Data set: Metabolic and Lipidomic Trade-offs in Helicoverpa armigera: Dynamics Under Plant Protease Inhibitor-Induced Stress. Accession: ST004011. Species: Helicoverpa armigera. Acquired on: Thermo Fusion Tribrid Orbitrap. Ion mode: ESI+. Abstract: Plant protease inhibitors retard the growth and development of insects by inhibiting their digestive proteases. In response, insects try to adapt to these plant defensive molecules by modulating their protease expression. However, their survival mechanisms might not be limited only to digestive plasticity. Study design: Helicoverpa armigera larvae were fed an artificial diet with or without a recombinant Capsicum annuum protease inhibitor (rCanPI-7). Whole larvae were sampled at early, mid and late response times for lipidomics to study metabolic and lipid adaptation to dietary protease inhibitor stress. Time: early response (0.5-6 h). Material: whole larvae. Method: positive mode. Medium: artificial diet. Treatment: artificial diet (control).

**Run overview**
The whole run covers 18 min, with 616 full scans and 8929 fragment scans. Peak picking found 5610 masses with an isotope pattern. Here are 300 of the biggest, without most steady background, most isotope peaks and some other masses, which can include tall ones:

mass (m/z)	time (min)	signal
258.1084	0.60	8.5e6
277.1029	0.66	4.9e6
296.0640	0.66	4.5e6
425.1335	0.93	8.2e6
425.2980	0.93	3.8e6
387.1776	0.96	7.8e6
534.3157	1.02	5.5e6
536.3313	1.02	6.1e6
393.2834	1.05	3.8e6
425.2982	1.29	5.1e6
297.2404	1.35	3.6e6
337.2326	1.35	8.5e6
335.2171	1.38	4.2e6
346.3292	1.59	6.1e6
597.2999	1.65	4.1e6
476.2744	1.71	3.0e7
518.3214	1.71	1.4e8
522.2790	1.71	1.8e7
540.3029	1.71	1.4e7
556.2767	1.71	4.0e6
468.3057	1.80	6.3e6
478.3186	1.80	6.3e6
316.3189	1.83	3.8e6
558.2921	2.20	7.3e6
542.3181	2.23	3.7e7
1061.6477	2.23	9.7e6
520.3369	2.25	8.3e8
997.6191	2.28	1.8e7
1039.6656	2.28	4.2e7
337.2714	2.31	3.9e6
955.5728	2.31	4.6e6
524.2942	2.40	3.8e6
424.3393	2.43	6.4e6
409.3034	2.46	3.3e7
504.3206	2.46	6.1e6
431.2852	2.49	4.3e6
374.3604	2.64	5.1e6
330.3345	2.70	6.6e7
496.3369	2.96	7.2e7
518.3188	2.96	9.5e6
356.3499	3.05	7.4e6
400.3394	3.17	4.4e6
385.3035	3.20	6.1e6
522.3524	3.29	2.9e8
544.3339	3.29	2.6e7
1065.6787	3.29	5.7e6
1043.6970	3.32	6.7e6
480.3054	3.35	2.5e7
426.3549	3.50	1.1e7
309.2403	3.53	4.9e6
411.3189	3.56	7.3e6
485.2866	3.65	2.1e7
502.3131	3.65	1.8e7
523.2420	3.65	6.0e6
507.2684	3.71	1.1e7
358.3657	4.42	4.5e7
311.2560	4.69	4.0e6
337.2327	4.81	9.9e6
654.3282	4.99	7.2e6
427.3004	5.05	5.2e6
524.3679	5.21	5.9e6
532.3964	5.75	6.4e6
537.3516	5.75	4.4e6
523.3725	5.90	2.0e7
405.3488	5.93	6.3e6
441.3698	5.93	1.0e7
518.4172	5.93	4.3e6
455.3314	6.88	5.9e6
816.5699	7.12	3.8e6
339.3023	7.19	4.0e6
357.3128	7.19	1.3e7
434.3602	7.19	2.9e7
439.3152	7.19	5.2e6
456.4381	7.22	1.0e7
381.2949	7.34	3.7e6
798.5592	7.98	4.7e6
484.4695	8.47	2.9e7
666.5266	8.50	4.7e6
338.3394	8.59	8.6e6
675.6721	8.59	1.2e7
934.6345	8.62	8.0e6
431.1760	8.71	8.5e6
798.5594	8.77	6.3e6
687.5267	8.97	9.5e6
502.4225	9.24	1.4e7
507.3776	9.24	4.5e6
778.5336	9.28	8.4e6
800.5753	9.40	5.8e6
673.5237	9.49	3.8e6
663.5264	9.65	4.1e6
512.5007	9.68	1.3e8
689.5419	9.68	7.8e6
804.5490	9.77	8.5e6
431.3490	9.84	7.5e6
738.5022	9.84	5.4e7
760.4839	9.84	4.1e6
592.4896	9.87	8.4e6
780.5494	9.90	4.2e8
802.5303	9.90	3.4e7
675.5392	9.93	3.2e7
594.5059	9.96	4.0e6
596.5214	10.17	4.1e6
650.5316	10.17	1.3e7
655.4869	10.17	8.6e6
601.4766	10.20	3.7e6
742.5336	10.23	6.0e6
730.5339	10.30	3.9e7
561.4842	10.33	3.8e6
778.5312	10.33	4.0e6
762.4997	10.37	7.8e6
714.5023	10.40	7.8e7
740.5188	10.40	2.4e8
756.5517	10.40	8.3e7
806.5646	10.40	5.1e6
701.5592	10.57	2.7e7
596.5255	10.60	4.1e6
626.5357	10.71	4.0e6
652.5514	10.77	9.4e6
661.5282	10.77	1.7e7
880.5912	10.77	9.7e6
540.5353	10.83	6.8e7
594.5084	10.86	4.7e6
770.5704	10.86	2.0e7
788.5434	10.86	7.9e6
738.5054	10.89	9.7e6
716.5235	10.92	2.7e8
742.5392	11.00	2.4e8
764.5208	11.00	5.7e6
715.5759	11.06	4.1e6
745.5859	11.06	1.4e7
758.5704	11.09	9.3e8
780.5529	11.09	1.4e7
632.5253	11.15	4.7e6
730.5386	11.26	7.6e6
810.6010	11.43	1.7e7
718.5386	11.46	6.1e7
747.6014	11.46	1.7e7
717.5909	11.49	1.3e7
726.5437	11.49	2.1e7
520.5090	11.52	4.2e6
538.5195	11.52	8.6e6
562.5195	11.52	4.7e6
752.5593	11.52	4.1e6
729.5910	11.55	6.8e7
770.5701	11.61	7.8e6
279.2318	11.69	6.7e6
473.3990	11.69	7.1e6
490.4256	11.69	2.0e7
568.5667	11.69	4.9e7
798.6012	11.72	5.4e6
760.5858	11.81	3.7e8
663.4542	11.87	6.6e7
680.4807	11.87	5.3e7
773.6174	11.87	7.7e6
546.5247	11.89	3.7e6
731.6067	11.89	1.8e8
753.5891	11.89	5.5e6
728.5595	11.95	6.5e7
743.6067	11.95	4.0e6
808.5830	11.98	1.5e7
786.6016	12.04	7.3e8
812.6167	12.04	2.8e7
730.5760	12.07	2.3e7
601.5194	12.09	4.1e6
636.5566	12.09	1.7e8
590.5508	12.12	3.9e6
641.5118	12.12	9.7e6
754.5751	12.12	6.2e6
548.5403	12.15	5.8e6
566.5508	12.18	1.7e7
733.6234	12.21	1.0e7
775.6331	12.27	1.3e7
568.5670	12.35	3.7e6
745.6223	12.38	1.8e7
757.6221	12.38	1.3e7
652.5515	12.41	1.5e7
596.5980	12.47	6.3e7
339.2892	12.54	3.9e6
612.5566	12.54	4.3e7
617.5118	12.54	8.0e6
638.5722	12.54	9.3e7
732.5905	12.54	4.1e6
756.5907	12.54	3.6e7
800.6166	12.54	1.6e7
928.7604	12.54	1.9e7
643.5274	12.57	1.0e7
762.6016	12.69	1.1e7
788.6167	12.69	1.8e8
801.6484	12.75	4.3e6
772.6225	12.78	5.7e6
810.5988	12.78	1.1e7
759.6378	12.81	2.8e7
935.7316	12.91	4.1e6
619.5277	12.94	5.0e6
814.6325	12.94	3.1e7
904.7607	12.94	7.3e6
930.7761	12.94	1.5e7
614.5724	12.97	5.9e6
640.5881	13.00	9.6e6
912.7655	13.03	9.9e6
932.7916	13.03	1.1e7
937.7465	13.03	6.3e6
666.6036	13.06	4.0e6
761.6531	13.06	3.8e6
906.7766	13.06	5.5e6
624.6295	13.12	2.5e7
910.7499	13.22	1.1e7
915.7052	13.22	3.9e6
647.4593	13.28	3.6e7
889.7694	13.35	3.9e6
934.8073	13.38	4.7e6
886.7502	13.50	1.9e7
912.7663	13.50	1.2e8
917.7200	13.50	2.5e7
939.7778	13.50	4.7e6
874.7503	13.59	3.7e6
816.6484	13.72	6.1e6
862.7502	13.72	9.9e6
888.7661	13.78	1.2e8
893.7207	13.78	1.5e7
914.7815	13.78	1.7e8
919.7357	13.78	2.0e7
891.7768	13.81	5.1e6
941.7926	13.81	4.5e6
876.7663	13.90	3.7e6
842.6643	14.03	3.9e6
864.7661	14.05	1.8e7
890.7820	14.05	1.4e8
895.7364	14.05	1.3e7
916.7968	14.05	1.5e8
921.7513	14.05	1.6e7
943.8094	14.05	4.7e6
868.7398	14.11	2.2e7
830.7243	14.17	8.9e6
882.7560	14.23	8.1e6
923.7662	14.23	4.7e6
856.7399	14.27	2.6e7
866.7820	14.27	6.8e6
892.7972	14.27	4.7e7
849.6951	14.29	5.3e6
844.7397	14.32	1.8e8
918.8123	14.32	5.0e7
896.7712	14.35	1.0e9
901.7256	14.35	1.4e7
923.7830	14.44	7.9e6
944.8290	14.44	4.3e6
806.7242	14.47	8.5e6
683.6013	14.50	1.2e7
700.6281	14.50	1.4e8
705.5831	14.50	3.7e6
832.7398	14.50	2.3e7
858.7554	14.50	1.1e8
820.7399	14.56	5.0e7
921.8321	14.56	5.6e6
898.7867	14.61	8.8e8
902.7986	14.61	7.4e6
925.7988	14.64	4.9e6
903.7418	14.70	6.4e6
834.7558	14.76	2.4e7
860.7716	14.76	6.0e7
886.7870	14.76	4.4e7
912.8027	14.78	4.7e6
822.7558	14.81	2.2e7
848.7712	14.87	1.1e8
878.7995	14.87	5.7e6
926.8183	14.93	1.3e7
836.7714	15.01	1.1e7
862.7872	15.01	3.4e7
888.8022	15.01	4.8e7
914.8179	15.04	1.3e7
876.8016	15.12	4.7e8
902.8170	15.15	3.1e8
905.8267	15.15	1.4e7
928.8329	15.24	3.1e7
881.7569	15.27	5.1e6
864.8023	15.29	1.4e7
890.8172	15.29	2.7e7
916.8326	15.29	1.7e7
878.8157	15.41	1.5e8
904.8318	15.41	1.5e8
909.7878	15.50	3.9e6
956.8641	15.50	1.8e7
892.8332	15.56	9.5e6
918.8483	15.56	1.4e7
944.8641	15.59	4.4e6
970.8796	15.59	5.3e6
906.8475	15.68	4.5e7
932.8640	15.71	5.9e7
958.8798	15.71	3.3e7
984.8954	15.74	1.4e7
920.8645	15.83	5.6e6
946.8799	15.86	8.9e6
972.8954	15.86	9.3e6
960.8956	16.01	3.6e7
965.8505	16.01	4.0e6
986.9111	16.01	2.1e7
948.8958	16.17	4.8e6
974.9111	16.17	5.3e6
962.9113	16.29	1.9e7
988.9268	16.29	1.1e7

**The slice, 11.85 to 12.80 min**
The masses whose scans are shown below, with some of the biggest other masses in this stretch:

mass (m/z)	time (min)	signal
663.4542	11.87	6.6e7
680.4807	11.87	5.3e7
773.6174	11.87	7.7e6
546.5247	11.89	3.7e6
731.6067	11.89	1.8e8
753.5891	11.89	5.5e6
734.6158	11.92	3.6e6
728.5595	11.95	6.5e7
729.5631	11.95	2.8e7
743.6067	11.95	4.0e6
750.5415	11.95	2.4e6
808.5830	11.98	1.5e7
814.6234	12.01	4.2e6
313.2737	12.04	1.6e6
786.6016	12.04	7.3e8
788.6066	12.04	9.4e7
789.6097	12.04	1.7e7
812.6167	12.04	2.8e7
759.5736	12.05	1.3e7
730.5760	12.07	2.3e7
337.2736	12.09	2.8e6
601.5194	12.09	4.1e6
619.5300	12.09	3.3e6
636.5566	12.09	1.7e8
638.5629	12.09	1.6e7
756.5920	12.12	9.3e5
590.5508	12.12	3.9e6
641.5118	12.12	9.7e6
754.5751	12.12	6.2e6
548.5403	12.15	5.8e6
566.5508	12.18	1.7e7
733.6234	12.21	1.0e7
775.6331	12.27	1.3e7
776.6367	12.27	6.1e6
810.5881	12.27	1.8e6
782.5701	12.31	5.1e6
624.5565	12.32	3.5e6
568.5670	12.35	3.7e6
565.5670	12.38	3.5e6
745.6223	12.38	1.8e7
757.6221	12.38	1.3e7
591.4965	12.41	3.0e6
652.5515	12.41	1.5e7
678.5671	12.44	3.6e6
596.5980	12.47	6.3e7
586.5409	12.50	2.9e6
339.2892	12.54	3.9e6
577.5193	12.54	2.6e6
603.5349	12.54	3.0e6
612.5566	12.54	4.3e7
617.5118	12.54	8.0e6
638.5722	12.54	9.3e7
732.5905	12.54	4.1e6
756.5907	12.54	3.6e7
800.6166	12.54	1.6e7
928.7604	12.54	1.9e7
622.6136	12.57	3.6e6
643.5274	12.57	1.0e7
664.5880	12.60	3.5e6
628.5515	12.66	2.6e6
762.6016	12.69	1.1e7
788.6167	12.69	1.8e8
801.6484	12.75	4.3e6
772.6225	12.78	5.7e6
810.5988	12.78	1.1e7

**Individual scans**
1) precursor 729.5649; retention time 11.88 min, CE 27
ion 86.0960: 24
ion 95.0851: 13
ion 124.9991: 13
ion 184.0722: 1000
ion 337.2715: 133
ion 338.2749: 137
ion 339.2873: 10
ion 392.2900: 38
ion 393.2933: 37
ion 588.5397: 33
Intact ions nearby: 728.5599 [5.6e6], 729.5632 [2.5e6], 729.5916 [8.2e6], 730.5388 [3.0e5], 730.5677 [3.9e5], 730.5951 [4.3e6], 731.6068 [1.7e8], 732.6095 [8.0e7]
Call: Best ion formula, uncertain: C41H79NO7P+. What was isolated is the M+1 isotope of that ion. Estimated probability 0.62. The spectrum may be mixed.

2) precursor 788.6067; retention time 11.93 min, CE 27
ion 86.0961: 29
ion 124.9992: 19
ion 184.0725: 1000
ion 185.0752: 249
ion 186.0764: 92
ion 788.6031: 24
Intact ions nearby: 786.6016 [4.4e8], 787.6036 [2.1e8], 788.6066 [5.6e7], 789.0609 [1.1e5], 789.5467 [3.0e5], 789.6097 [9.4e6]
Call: Best ion formula, uncertain: C44H85NO8P+. What was isolated is the M+2 isotope of that ion. Estimated probability 0.68.

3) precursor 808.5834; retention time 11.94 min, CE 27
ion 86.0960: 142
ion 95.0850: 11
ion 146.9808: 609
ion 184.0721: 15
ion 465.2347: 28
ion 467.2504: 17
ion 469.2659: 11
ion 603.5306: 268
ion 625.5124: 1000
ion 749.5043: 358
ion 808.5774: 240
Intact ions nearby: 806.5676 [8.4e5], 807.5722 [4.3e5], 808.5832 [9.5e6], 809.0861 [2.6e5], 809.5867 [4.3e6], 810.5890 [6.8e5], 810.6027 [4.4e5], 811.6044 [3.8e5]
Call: C44H84NNaO8P+; most likely C44H84NO8P as [M+Na]+. No structure assigned. Estimated probability 0.72. Likely class: Glycerophospholipids.
Fragment ions:
- 86.0960 C5H12N+
- 146.9808 C2H5NaO4P+
- 749.5043 C41H75NaO8P+ (loss of C3H9N)
- 808.5774 C44H84NNaO8P+ precursor

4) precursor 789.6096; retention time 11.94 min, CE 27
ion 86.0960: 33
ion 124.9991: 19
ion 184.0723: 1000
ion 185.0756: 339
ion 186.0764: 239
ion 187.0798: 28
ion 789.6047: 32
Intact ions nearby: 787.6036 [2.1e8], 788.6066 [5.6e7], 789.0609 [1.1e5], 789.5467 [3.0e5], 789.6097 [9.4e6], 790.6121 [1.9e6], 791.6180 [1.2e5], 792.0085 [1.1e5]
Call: Best ion formula, uncertain: C43H86N2O8P+.
Fragment ions:
- 184.0723 C5H15NO4P+
- 789.6047 C43H86N2O8P+ precursor

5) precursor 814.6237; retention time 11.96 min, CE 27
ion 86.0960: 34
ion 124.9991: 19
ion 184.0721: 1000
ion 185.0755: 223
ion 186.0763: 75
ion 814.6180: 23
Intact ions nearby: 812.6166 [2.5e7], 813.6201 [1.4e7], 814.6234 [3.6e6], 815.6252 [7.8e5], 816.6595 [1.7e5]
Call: Probably PC 38:3, C46H86NO8P, as [M+H]+. What was isolated is the M+2 isotope of that ion. Estimated probability 0.82.

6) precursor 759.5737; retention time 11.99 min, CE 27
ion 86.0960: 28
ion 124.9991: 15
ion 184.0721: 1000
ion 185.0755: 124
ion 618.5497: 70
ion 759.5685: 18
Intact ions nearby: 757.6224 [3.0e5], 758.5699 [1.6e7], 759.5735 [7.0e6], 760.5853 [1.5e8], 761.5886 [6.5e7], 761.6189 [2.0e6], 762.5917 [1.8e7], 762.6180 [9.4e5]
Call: Composition C42H81NO8P+; not identified further. Estimated probability 0.98. Likely class: Glycerophospholipids. What was isolated is the M+1 isotope of that ion.

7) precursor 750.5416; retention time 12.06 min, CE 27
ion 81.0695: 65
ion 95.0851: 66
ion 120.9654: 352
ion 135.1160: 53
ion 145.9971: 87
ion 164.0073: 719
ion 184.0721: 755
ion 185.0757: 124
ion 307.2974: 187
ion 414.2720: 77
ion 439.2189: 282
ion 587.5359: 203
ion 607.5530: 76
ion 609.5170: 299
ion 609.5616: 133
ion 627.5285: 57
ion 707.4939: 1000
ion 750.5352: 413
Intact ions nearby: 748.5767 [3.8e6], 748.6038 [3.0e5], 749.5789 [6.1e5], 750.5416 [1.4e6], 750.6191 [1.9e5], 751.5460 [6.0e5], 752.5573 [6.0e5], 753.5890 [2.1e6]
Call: Best ion formula, uncertain: C41H78NNaO7P+. Estimated probability 0.81. Likely class: Glycerophospholipids.
Fragment ions:
- 81.0695 C6H9+
- 95.0851 C7H11+
- 135.1160 C10H15+
- 145.9971 C2H6NNaO3P+
- 164.0073 C2H8NNaO4P+
- 439.2189 C21H37NaO6P+
- 609.5170 C39H70NaO3+
- 627.5285 C39H72NaO4+
- 707.4939 C39H73NaO7P+ (loss of C2H5N)
- 750.5352 C41H78NNaO7P+ precursor

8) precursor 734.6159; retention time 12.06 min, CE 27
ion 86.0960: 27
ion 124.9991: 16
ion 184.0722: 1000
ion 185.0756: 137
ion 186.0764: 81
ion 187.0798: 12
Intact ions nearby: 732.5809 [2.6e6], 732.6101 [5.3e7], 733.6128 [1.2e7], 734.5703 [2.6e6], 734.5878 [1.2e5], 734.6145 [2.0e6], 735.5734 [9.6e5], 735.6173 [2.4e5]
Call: A weak lead: SM 35:1;O2, C40H81N2O6P, [M+NH4]+. This ion alone may not settle the call. Estimated probability 0.55. The spectrum may be mixed.

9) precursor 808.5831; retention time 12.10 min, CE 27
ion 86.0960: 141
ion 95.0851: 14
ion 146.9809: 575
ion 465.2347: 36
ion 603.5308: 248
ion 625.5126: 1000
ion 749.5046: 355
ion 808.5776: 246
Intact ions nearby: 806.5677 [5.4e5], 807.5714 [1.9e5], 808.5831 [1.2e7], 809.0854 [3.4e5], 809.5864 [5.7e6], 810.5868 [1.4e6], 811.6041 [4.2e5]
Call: C44H84NNaO8P+; most likely C44H84NO8P as [M+Na]+. No structure assigned. Estimated probability 0.71. Likely class: Glycerophospholipids.
Fragment ions:
- 86.0960 C5H12N+
- 146.9809 C2H5NaO4P+
- 749.5046 C41H75NaO8P+ (loss of C3H9N)
- 808.5776 C44H84NNaO8P+ precursor

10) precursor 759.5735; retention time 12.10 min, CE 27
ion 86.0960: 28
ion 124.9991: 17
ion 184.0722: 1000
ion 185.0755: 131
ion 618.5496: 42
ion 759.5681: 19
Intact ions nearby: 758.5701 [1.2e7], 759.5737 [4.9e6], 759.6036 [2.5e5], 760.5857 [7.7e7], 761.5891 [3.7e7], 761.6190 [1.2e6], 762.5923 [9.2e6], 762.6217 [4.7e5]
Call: Lipid PC 34:2 (C42H80NO8P, [M+H]+); chains and positions are not fixed. What was isolated is the M+1 isotope of that ion. Estimated probability 0.92.

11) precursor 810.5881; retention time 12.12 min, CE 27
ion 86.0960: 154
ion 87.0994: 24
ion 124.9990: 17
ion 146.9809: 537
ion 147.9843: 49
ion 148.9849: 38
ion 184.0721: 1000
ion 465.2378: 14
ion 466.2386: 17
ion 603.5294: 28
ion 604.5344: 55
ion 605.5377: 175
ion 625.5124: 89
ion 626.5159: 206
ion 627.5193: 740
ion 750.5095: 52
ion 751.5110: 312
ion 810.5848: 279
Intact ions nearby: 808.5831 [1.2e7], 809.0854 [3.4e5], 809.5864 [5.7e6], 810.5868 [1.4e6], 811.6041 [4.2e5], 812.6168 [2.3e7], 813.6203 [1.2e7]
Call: Mass differences fit C3H9N to 751.5110. Fragments with one fitting formula: 86.0960 C5H12N+.

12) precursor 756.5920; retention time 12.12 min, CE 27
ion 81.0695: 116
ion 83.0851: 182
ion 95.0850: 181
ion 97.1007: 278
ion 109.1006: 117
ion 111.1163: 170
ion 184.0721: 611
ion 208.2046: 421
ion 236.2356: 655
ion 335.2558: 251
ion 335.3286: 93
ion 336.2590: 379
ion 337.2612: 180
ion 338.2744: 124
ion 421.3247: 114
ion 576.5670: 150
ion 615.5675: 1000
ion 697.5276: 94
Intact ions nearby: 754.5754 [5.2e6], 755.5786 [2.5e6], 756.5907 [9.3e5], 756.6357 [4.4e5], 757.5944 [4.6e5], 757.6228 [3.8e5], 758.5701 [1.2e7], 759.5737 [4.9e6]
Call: Best ion formula, uncertain: C43H83NO7P+. Estimated probability 0.66.
Fragment ions:
- 81.0695 C6H9+
- 83.0851 C6H11+
- 95.0850 C7H11+
- 97.1007 C7H13+
- 109.1006 C8H13+
- 111.1163 C8H15+
- 184.0721 C5H15NO4P+
- 208.2046 C14H26N+
- 236.2356 C16H30N+
- 335.2558 C21H35O3+
- 335.3286 C23H43O+
- 576.5670 C38H74NO2+
- 615.5675 C41H75O3+

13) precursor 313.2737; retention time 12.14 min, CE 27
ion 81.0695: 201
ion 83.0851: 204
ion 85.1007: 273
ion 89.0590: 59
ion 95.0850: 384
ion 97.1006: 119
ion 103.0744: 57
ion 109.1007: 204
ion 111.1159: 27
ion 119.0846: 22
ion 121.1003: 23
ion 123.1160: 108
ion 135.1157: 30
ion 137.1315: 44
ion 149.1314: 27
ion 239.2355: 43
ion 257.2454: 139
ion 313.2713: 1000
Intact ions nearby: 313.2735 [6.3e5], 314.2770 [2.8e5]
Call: A weak lead: MG 16:0, C19H38O4, [M+H-H2O]+. Estimated probability 0.53.
Fragment ions:
- 81.0695 C6H9+
- 83.0851 C6H11+
- 85.1007 C6H13+
- 95.0850 C7H11+
- 97.1006 C7H13+
- 103.0744 C5H11O2+
- 109.1007 C8H13+
- 111.1159 C8H15+
- 119.0846 C9H11+
- 121.1003 C9H13+
- 123.1160 C9H15+
- 135.1157 C10H15+
- 137.1315 C10H17+
- 149.1314 C11H17+
- 239.2355 C16H31O+ (loss of C3H6O2)
- 257.2454 C16H33O2+ (loss of C3H4O)
- 313.2713 C19H37O3+ precursor

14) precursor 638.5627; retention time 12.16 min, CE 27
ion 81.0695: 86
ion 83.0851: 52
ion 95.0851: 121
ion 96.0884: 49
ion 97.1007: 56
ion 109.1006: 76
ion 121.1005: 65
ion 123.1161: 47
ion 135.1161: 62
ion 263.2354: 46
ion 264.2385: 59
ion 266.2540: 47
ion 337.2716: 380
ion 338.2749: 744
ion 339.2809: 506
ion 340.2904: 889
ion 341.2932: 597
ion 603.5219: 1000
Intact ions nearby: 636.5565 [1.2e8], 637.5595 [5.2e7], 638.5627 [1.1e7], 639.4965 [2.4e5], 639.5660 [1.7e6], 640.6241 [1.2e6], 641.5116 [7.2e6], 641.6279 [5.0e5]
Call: Best ion formula, uncertain: C39H74NO5+. What was isolated is the M+2 isotope of that ion.

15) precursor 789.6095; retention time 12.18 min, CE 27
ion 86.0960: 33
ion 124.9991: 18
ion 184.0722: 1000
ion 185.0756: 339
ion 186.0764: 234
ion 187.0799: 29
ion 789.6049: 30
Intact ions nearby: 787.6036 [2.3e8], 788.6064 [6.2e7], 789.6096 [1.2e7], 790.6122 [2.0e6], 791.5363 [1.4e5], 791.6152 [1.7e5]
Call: Best ion formula, uncertain: C43H86N2O8P+.
Fragment ions:
- 184.0722 C5H15NO4P+
- 789.6049 C43H86N2O8P+ precursor

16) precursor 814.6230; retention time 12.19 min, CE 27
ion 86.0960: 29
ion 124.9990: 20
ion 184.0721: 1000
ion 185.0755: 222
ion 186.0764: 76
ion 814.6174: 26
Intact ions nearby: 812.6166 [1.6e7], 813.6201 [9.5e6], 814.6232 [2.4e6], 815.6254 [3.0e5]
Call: A weak lead: PC 38:3, C46H86NO8P, [M+H]+. What was isolated is the M+2 isotope of that ion. Estimated probability 0.62.

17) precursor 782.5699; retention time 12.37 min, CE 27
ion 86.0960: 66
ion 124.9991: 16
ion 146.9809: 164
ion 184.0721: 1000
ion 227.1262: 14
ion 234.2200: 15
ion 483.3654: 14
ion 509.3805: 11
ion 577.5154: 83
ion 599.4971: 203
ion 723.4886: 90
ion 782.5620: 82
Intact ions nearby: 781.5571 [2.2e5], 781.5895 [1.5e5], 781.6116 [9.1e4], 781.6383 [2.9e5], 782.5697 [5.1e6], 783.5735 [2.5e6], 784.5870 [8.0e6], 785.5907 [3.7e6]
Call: [M+Na]+ of C42H82NO8P. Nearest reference: PC 34:1; the fit is partial.
Fragment ions:
- 86.0960 C5H12N+
- 146.9809 C2H5NaO4P+
- 782.5620 C42H82NNaO8P+ precursor

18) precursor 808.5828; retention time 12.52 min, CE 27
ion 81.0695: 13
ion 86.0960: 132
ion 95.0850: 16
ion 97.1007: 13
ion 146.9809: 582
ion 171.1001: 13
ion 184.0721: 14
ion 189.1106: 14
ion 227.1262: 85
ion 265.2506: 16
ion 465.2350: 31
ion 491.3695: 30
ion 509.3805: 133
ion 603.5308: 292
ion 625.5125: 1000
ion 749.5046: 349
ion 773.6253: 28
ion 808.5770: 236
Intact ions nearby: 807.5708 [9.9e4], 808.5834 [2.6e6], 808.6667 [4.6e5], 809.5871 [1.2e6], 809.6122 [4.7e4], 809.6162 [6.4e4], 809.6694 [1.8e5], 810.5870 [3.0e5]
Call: C44H84NNaO8P+; most likely C44H84NO8P as [M+Na]+. No structure assigned. Estimated probability 0.71.
Fragment ions:
- 86.0960 C5H12N+
- 146.9809 C2H5NaO4P+
- 749.5046 C41H75NaO8P+ (loss of C3H9N)
- 808.5770 C44H84NNaO8P+ precursor

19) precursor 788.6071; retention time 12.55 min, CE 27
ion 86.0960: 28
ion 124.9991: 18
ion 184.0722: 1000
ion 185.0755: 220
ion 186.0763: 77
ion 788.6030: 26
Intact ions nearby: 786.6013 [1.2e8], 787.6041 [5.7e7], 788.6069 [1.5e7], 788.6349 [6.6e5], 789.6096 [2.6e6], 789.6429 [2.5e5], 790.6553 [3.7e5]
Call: Best ion formula, uncertain: C44H85NO8P+. What was isolated is the M+2 isotope of that ion. Estimated probability 0.79.

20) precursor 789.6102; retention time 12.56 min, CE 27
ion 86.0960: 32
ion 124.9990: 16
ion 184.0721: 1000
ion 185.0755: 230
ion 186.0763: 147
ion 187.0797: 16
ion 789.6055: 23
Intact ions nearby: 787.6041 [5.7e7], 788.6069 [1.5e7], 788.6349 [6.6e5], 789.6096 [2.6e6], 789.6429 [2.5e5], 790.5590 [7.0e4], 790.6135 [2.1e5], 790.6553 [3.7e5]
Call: Best ion formula, uncertain: C43H86N2O8P+.
Fragment ions:
- 184.0721 C5H15NO4P+
- 789.6055 C43H86N2O8P+ precursor

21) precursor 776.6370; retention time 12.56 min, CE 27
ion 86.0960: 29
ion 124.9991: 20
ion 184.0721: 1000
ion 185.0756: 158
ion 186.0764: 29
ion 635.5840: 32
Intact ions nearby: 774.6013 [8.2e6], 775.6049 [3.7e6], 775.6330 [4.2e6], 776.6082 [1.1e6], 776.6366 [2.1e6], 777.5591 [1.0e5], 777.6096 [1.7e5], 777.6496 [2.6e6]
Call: Probably SM 38:1;O3, C43H88N2O7P, as [M]+. What was isolated is the M+1 isotope of that ion. Estimated probability 0.77.

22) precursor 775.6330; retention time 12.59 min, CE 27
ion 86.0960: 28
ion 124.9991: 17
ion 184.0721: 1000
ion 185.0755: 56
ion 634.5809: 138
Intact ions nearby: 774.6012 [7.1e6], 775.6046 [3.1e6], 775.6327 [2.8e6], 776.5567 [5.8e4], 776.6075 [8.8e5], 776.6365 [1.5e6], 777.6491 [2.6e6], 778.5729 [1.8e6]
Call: Probably SM 38:1;O3, C43H88N2O7P, as [M]+. Estimated probability 0.85. The spectrum may be mixed.
Fragment ions:
- 184.0721 C5H15NO4P+
- 634.5809 C37H81NO4P+

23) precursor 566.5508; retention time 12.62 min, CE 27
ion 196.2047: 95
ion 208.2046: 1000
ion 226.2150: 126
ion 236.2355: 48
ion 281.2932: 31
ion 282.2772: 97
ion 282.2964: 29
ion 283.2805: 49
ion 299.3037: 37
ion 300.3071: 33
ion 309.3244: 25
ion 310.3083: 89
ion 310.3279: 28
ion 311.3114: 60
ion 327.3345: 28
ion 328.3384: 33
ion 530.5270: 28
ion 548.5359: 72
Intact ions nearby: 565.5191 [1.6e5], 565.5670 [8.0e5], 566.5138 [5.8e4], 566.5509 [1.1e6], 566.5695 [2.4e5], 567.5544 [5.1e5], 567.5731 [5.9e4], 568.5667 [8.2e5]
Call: A weak lead: Cer 36:1;O2, C36H71NO3, [M+H]+. This scan alone may not settle the call. Estimated probability 0.60.
Fragment ions:
- 196.2047 C13H26N+
- 208.2046 C14H26N+
- 226.2150 C14H28NO+
- 236.2355 C16H30N+
- 282.2772 C18H36NO+
- 310.3083 C20H40NO+
- 548.5359 C36H70NO2+ (loss of H2O)

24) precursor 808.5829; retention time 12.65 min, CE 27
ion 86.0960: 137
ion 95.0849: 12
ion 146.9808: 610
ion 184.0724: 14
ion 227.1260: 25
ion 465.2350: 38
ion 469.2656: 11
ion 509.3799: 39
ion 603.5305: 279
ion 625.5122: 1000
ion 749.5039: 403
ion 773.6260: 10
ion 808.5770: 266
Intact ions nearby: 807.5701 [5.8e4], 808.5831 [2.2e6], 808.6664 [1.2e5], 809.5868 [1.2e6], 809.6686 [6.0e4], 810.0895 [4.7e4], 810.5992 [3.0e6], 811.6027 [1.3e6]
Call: C44H84NNaO8P+; most likely C44H84NO8P as [M+Na]+. No structure assigned. Estimated probability 0.71.
Fragment ions:
- 86.0960 C5H12N+
- 146.9808 C2H5NaO4P+
- 749.5039 C41H75NaO8P+ (loss of C3H9N)
- 808.5770 C44H84NNaO8P+ precursor

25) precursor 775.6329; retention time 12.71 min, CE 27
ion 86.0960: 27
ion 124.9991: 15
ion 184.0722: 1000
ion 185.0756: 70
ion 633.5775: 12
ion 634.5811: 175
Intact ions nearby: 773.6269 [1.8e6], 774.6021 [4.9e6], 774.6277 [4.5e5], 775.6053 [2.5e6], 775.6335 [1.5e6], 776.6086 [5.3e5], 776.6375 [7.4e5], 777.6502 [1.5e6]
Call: Probably SM 38:1;O3, C43H88N2O7P, as [M]+. Estimated probability 0.84. The spectrum may be mixed.
Fragment ions:
- 184.0722 C5H15NO4P+
- 634.5811 C37H81NO4P+

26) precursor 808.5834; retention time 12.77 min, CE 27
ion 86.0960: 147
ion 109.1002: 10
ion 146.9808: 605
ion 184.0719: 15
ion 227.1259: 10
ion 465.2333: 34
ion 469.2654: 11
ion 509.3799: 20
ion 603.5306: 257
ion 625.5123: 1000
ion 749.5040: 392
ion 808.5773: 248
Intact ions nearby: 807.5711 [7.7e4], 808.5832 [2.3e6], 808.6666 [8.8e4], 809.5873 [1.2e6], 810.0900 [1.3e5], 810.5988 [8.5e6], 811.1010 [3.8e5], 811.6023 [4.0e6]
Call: C44H84NNaO8P+; most likely C44H84NO8P as [M+Na]+. No structure assigned. Estimated probability 0.71. Likely class: Glycerophospholipids.
Fragment ions:
- 86.0960 C5H12N+
- 146.9808 C2H5NaO4P+
- 749.5040 C41H75NaO8P+ (loss of C3H9N)
- 808.5773 C44H84NNaO8P+ precursor

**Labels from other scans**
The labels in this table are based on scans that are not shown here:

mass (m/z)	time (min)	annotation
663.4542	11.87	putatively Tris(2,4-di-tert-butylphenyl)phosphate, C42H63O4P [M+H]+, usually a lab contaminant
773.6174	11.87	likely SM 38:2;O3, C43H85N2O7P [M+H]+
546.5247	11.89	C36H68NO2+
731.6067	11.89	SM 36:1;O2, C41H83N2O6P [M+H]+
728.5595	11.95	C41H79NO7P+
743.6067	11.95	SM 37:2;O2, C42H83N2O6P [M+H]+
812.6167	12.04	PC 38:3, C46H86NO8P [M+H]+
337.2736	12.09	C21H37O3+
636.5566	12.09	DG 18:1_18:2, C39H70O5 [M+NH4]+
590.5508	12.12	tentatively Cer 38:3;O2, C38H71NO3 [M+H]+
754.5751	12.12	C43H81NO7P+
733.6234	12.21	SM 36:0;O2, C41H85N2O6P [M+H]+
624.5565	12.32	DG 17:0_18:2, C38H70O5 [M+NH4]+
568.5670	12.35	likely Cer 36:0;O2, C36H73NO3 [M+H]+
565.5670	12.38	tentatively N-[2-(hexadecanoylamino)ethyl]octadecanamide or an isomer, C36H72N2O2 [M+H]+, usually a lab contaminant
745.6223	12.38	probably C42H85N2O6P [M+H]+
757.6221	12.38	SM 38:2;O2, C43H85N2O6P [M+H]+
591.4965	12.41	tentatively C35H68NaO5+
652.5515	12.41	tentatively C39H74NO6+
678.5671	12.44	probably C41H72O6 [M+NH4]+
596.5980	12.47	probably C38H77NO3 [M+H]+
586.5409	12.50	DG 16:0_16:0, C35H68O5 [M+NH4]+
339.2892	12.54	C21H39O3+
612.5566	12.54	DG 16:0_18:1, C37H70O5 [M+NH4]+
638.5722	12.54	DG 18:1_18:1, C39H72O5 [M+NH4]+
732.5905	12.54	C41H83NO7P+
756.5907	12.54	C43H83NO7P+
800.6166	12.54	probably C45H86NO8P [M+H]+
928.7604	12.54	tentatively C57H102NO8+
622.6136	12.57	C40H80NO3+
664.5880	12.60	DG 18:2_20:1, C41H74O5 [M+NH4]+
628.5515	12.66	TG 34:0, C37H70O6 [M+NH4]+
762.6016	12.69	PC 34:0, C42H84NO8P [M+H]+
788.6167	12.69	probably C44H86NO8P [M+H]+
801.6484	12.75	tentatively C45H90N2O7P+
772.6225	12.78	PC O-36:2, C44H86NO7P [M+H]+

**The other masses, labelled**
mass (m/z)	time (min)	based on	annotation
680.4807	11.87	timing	probably [M+NH4]+ of the molecule that gives 663.4542 (putatively Tris(2,4-di-tert-butylphenyl)phosphate), usually a lab contaminant
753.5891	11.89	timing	probably [M+Na]+ of the molecule that gives 731.6067 (SM 36:1;O2)
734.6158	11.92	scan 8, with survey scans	probably an isotope peak of 731.6067, and not the ion that its scan alone suggests
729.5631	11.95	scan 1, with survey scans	probably an isotope peak of 728.5595
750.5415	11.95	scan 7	tentatively C41H78NNaO7P+
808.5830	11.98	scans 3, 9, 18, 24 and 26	probably C44H84NO8P [M+Na]+
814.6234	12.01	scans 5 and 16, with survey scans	probably an isotope peak of 812.6167
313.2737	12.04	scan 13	tentatively MG 16:0, C19H38O4 [M+H-H2O]+
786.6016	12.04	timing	probably [M+H]+ of the molecule that gives 808.5830 (C44H84NO8P)
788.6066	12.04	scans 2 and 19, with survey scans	probably an isotope peak of 786.6016
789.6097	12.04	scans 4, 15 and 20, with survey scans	probably an isotope peak of 786.6016, and not the ion that its scan alone suggests
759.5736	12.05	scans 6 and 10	perhaps an isotope peak of C42H81NO8P+
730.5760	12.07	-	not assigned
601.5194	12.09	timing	probably [M+H-H2O]+ of the molecule that gives 636.5566 (DG 18:1_18:2)
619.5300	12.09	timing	probably [M+H]+ of the molecule that gives 636.5566 (DG 18:1_18:2)
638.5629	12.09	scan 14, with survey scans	probably an isotope peak of 636.5566
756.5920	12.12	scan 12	tentatively C43H83NO7P+
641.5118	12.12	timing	probably [M+Na]+ of the molecule that gives 636.5566 (DG 18:1_18:2)
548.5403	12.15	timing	probably [M+H-H2O]+ of the molecule that gives 566.5508 (tentatively Cer 36:1;O2)
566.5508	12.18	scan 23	tentatively Cer 36:1;O2, C36H71NO3 [M+H]+
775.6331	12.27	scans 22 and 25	likely SM 38:1;O3, C43H88N2O7P [M]+ (the spectrum may be mixed)
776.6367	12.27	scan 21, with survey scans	probably an isotope peak of 775.6331
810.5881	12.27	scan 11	not assigned
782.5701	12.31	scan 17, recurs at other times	tentatively PC 34:1 or an isomer, C42H82NO8P [M+Na]+ (perhaps background, or a peak's tail)
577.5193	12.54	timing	probably [M+H-H2O]+ of the molecule that gives 612.5566 (DG 16:0_18:1)
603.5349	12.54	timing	probably [M+H-H2O]+ of the molecule that gives 638.5722 (DG 18:1_18:1)
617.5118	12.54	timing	probably [M+Na]+ of the molecule that gives 612.5566 (DG 16:0_18:1)
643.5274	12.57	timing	probably [M+Na]+ of the molecule that gives 638.5722 (DG 18:1_18:1)
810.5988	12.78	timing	probably [M+Na]+ of the molecule that gives 788.6167 (C44H86NO8P)

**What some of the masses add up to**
- At 11.87 min, 2 masses probably come from one molecule, putatively Tris(2,4-di-tert-butylphenyl)phosphate (C42H63O4P), usually a lab contaminant: 663.4542 [M+H]+ and 680.4807 [M+NH4]+.
- At 11.89 min, 2 masses probably come from one molecule, SM 36:1;O2 (C41H83N2O6P): 731.6067 [M+H]+ and 753.5891 [M+Na]+.
- At 11.98 min, 2 masses probably come from one molecule, C44H84NO8P: 808.5830 [M+Na]+ and 786.6016 [M+H]+.
- At 12.09 min, 4 masses probably come from one molecule, DG 18:1_18:2 (C39H70O5): 636.5566 [M+NH4]+, 619.5300 [M+H]+, 641.5118 [M+Na]+ and 601.5194 [M+H-H2O]+.
- At 12.18 min, 2 masses probably come from one molecule, tentatively Cer 36:1;O2 (C36H71NO3): 566.5508 [M+H]+ and 548.5403 [M+H-H2O]+.
- At 12.54 min, 3 masses probably come from one molecule, DG 18:1_18:1 (C39H72O5): 638.5722 [M+NH4]+, 643.5274 [M+Na]+ and 603.5349 [M+H-H2O]+.
- At 12.54 min, 3 masses probably come from one molecule, DG 16:0_18:1 (C37H70O5): 612.5566 [M+NH4]+, 617.5118 [M+Na]+ and 577.5193 [M+H-H2O]+.
- At 12.69 min, 2 masses probably come from one molecule, C44H86NO8P: 788.6167 [M+H]+ and 810.5988 [M+Na]+.